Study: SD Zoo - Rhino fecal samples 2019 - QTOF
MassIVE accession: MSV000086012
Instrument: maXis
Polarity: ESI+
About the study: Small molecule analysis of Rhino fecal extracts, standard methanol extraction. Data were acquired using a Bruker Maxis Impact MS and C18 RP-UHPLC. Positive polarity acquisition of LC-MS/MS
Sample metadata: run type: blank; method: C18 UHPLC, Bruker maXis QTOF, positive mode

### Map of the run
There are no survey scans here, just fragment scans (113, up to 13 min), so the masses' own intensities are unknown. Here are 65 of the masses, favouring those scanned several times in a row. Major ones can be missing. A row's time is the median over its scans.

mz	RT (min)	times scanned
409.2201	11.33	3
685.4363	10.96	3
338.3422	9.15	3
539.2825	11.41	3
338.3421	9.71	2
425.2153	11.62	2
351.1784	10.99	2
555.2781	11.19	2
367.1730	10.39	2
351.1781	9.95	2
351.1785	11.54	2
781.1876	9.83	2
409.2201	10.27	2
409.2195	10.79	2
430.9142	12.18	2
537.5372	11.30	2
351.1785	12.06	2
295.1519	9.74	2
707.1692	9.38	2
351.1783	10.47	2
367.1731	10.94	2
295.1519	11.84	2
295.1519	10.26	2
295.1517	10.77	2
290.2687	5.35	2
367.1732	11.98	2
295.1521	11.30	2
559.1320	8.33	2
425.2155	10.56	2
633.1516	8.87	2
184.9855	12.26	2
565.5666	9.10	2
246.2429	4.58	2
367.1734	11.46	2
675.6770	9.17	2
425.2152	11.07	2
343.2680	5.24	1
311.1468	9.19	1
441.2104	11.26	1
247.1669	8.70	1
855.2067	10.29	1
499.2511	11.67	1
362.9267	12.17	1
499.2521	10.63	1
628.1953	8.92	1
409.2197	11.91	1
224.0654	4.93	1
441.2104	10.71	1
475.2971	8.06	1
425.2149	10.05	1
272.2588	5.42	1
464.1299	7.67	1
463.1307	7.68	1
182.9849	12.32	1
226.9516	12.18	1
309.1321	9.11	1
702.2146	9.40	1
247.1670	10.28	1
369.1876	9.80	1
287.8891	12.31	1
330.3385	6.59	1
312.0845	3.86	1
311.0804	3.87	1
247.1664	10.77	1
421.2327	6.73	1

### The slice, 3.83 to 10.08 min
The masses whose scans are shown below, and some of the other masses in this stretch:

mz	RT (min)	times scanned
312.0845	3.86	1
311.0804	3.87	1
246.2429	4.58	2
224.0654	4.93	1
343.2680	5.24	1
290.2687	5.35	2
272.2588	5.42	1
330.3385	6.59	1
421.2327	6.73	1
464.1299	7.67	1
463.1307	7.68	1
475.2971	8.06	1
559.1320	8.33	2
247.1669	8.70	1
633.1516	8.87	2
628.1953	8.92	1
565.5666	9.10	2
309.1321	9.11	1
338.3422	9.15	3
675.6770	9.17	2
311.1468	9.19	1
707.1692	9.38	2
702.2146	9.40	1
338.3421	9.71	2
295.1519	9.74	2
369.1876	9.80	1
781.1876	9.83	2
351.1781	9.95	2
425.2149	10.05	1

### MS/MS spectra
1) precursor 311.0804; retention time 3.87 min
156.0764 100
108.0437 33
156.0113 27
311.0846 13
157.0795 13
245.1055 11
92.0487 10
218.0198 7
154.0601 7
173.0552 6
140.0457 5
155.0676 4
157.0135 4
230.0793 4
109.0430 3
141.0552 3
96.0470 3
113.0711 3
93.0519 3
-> [M+H]+ of C12H14N4O4S, probably Sulfadimethoxine, COc1cc(NS(=O)(=O)c2ccc(N)cc2)nc(OC)n1. Confidence 0.79. Class: Benzene and substituted derivatives.
Candidates for C12H14N4O4S [M+H]+, with the chance of each: Sulfadimethoxine, COc1cc(NS(=O)(=O)c2ccc(N)cc2)nc(OC)n1 (0.79); sulphamoprine, COc1cc(OC)nc(NS(=O)(=O)c2ccc(N)cc2)n1 (0.09); Sulfadoxine, COc1ncnc(NS(=O)(=O)c2ccc(N)cc2)c1OC (0.05); not listed (0.07)
Fragment ions: 92.0487 C6H6N+; 108.0437 C6H6NO+; 140.0457 C5H6N3O2+; 154.0601 C6H8N3O2+; 156.0113 C6H6NO2S+; 156.0764 C6H10N3O2+; 173.0552 C6H9N2O4+; 245.1055 C12H13N4O2+; 311.0846 C12H15N4O4S+ (precursor)

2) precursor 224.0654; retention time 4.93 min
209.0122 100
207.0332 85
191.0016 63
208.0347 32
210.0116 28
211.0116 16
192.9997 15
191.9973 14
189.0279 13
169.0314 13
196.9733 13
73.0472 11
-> Reads as metal adduct ion. Confidence 0.54.

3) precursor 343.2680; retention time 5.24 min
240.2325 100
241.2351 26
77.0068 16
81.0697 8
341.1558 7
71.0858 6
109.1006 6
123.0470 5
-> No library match. No formula scored well. By mass alone: 81.0697 C6H9+, 71.0858 C5H11+.

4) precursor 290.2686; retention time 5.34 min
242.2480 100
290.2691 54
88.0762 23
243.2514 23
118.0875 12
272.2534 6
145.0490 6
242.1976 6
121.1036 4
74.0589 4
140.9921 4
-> Tentative composition C16H36NO3+. Confidence 0.50.
Candidates for C16H36NO3 [M]+, with the chance of each: dodecyl-hydroxy-bis(2-hydroxyethyl)azanium, CCCCCCCCCCCC[N+](O)(CCO)CCO (0.43); not listed (0.57)
Fragment ions: 74.0589 C3H8NO+; 88.0762 C4H10NO+; 118.0875 C5H12NO2+; 242.2480 C15H32NO+; 290.2691 C16H36NO3+ (precursor)

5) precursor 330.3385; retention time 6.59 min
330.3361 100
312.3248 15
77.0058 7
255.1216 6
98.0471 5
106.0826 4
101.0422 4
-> Tentative composition C20H44NO2+. This scan alone may not settle the call.

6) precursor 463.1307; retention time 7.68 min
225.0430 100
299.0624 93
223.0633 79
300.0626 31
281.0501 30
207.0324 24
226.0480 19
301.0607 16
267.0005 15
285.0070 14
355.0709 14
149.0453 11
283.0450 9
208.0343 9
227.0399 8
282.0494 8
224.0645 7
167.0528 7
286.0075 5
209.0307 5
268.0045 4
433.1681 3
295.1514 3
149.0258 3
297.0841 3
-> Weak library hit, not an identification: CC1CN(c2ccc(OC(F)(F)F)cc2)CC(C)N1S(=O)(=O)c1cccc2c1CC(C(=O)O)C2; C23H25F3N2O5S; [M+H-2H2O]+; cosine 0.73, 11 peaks. No formula scored well.

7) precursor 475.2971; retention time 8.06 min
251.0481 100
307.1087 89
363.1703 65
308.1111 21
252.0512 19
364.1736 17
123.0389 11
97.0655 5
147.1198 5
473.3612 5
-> Ion C28H44O4P+, likely [M+H]+ of C28H43O4P; structure open. Confidence 0.89. Class: Organic phosphoric acids and derivatives.
Fragment ions: 97.0655 C6H9O+; 307.1087 C16H20O4P+; 363.1703 C20H28O4P+

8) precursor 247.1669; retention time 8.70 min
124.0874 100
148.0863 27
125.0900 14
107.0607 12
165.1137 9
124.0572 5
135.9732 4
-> Tentative composition C12H19N6+. Confidence 0.74.
Fragment ions: 107.0607 C6H7N2+; 124.0874 C6H10N3+; 148.0863 C8H10N3+; 165.1137 C8H13N4+

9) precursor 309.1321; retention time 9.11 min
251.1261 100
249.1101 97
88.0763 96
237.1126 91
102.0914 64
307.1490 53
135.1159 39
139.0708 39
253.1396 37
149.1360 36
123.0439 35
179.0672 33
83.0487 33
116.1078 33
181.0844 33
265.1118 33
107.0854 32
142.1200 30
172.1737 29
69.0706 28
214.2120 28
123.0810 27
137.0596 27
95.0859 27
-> Tentative composition C14H22NaO6+. This scan alone may not settle the call. Confidence 0.71.
Fragment ions: 69.0706 C5H9+; 83.0487 C5H7O+; 95.0859 C7H11+; 107.0854 C8H11+; 123.0810 C8H11O+; 135.1159 C10H15+; 249.1101 C12H18NaO4+; 253.1396 C12H22NaO4+

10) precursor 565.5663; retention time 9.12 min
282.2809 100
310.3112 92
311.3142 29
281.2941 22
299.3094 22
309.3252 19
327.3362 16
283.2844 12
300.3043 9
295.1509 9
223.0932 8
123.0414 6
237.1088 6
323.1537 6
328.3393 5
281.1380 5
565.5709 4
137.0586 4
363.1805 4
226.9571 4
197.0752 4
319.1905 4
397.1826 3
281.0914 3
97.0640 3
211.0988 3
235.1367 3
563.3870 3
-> [M+H]+ of C36H72N2O2; probably N-[2-(hexadecanoylamino)ethyl]octadecanamide, CCCCCCCCCCCCCCCCCC(=O)NCCNC(=O)CCCCCCCCCCCCCCC or a near isomer. Confidence 0.72.
Fragment ions: 281.2941 C18H37N2+; 282.2809 C18H36NO+; 309.3252 C20H41N2+; 310.3112 C20H40NO+; 327.3362 C20H43N2O+; 565.5709 C36H73N2O2+ (precursor)

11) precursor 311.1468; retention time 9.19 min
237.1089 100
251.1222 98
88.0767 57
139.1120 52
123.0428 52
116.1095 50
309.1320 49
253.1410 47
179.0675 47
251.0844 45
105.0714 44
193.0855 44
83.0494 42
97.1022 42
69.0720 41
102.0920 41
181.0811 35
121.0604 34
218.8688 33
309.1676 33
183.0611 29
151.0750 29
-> Tentative composition C14H24NaO6+. This scan alone may not settle the call.

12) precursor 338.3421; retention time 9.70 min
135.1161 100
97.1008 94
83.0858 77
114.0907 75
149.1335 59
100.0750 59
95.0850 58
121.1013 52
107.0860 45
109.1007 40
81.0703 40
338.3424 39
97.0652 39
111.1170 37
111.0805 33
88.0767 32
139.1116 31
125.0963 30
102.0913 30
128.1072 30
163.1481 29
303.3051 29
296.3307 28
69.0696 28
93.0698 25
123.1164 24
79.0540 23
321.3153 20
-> Ion C22H44NO+, likely [M+H]+ of C22H43NO; structure open. Confidence 0.95. Class: Fatty Acyls.
Fragment ions: 69.0696 C5H9+; 79.0540 C6H7+; 81.0703 C6H9+; 83.0858 C6H11+; 88.0767 C4H10NO+; 93.0698 C7H9+; 95.0850 C7H11+; 97.0652 C6H9O+; 97.1008 C7H13+; 100.0750 C5H10NO+; 102.0913 C5H12NO+; 107.0860 C8H11+; 109.1007 C8H13+; 111.0805 C7H11O+; 111.1170 C8H15+; 114.0907 C6H12NO+; 121.1013 C9H13+; 123.1164 C9H15+; 125.0963 C8H13O+; 128.1072 C7H14NO+; 135.1161 C10H15+; 139.1116 C9H15O+; 149.1335 C11H17+; 163.1481 C12H19+; 296.3307 C20H42N+; 303.3051 C22H39+; 321.3153 C22H41O+; 338.3424 C22H44NO+ (precursor)

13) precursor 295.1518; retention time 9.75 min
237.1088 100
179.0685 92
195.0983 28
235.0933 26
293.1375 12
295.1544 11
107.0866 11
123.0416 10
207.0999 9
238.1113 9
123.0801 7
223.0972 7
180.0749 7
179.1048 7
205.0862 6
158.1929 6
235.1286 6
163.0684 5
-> Tentative composition C14H24NaO5+. Confidence 0.80.
Candidates for C14H24O5 [M+Na]+, with the chance of each: 1,2-bis[(4S)-2,2-dimethyl-1,3-dioxolan-4-yl]but-3-en-2-ol, C=CC(O)(CC1COC(C)(C)O1)C1COC(C)(C)O1 (0.16); not listed (0.84)
Fragment ions: 107.0866 C8H11+; 123.0801 C8H11O+; 179.1048 C9H16NaO2+; 207.0999 C10H16NaO3+; 235.0933 C11H16NaO4+

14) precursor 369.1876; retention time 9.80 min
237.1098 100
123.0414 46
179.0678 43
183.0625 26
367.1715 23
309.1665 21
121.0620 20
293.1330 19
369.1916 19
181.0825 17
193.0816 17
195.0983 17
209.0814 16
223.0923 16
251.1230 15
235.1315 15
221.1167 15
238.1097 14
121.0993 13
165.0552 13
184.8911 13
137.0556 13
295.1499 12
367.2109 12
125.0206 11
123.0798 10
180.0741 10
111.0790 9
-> Tentative composition C17H30NaO7+. This ion alone may not settle the call. Confidence 0.77.
Fragment ions: 111.0790 C5H12NaO+; 121.0620 C6H10NaO+; 123.0798 C8H11O+; 125.0206 C4H6NaO3+; 165.0552 C9H9O3+; 183.0625 C7H12NaO4+; 221.1167 C11H18NaO3+; 309.1665 C15H26NaO5+; 369.1916 C17H30NaO7+ (precursor)

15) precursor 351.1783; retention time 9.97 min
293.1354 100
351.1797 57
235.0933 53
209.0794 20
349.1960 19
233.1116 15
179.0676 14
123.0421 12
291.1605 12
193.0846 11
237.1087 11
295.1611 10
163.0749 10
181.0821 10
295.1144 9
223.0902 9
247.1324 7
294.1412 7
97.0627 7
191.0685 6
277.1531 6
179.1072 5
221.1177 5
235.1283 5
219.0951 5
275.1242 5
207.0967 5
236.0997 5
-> Ion C17H28NaO6+, likely [M+Na]+ of C17H28O6; structure open. Confidence 0.82.
Fragment ions: 97.0627 C4H10NaO+; 163.0749 C10H11O2+; 179.1072 C11H15O2+; 191.0685 C9H12NaO3+; 221.1177 C13H17O3+; 235.0933 C11H16NaO4+; 275.1242 C14H20NaO4+; 291.1605 C17H23O4+; 293.1354 C14H22NaO5+; 295.1144 C13H20NaO6+; 351.1797 C17H28NaO6+ (precursor)

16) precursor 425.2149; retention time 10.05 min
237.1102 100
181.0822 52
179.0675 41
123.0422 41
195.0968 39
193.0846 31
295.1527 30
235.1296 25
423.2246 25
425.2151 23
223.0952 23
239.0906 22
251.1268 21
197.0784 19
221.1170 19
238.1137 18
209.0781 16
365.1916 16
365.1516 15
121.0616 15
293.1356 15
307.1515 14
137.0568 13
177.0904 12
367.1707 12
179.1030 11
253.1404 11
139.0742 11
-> Ion C20H34NaO8+, likely [M+Na]+ of C20H34O8; structure open. Confidence 0.89.
Fragment ions: 121.0616 C6H10NaO+; 177.0904 C11H13O2+; 179.1030 C9H16NaO2+; 197.0784 C8H14NaO4+; 221.1170 C13H17O3+; 235.1296 C12H20NaO3+; 253.1404 C12H22NaO4+; 293.1356 C14H22NaO5+; 307.1515 C15H24NaO5+; 365.1916 C18H30NaO6+; 367.1707 C17H28NaO7+; 425.2151 C20H34NaO8+ (precursor)

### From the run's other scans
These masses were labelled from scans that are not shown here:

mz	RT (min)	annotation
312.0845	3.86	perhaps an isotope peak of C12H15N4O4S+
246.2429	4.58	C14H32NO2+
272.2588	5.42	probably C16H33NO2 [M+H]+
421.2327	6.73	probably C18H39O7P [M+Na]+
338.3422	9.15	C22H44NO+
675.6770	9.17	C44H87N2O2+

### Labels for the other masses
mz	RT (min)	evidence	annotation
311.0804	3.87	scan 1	likely Sulfadimethoxine, C12H14N4O4S [M+H]+, often an added standard
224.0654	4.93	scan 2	probably a metal adduct ion
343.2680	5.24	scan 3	unknown
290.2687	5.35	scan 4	tentatively C16H36NO3+
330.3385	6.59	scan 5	tentatively C20H44NO2+
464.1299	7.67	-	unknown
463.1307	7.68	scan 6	unknown
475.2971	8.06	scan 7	probably C28H43O4P [M+H]+
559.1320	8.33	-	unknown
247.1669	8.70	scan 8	tentatively C12H19N6+
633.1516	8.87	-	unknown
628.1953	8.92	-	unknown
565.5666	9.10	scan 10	likely N-[2-(hexadecanoylamino)ethyl]octadecanamide or an isomer, C36H72N2O2 [M+H]+, usually a lab contaminant
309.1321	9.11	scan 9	tentatively C14H22NaO6+
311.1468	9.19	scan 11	tentatively C14H24NaO6+
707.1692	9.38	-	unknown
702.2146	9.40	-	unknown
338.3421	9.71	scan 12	probably C22H43NO [M+H]+
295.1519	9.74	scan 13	tentatively C14H24NaO5+
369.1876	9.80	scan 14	tentatively C17H30NaO7+
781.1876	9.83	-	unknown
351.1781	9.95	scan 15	probably C17H28O6 [M+Na]+
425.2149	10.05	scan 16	probably C20H34O8 [M+Na]+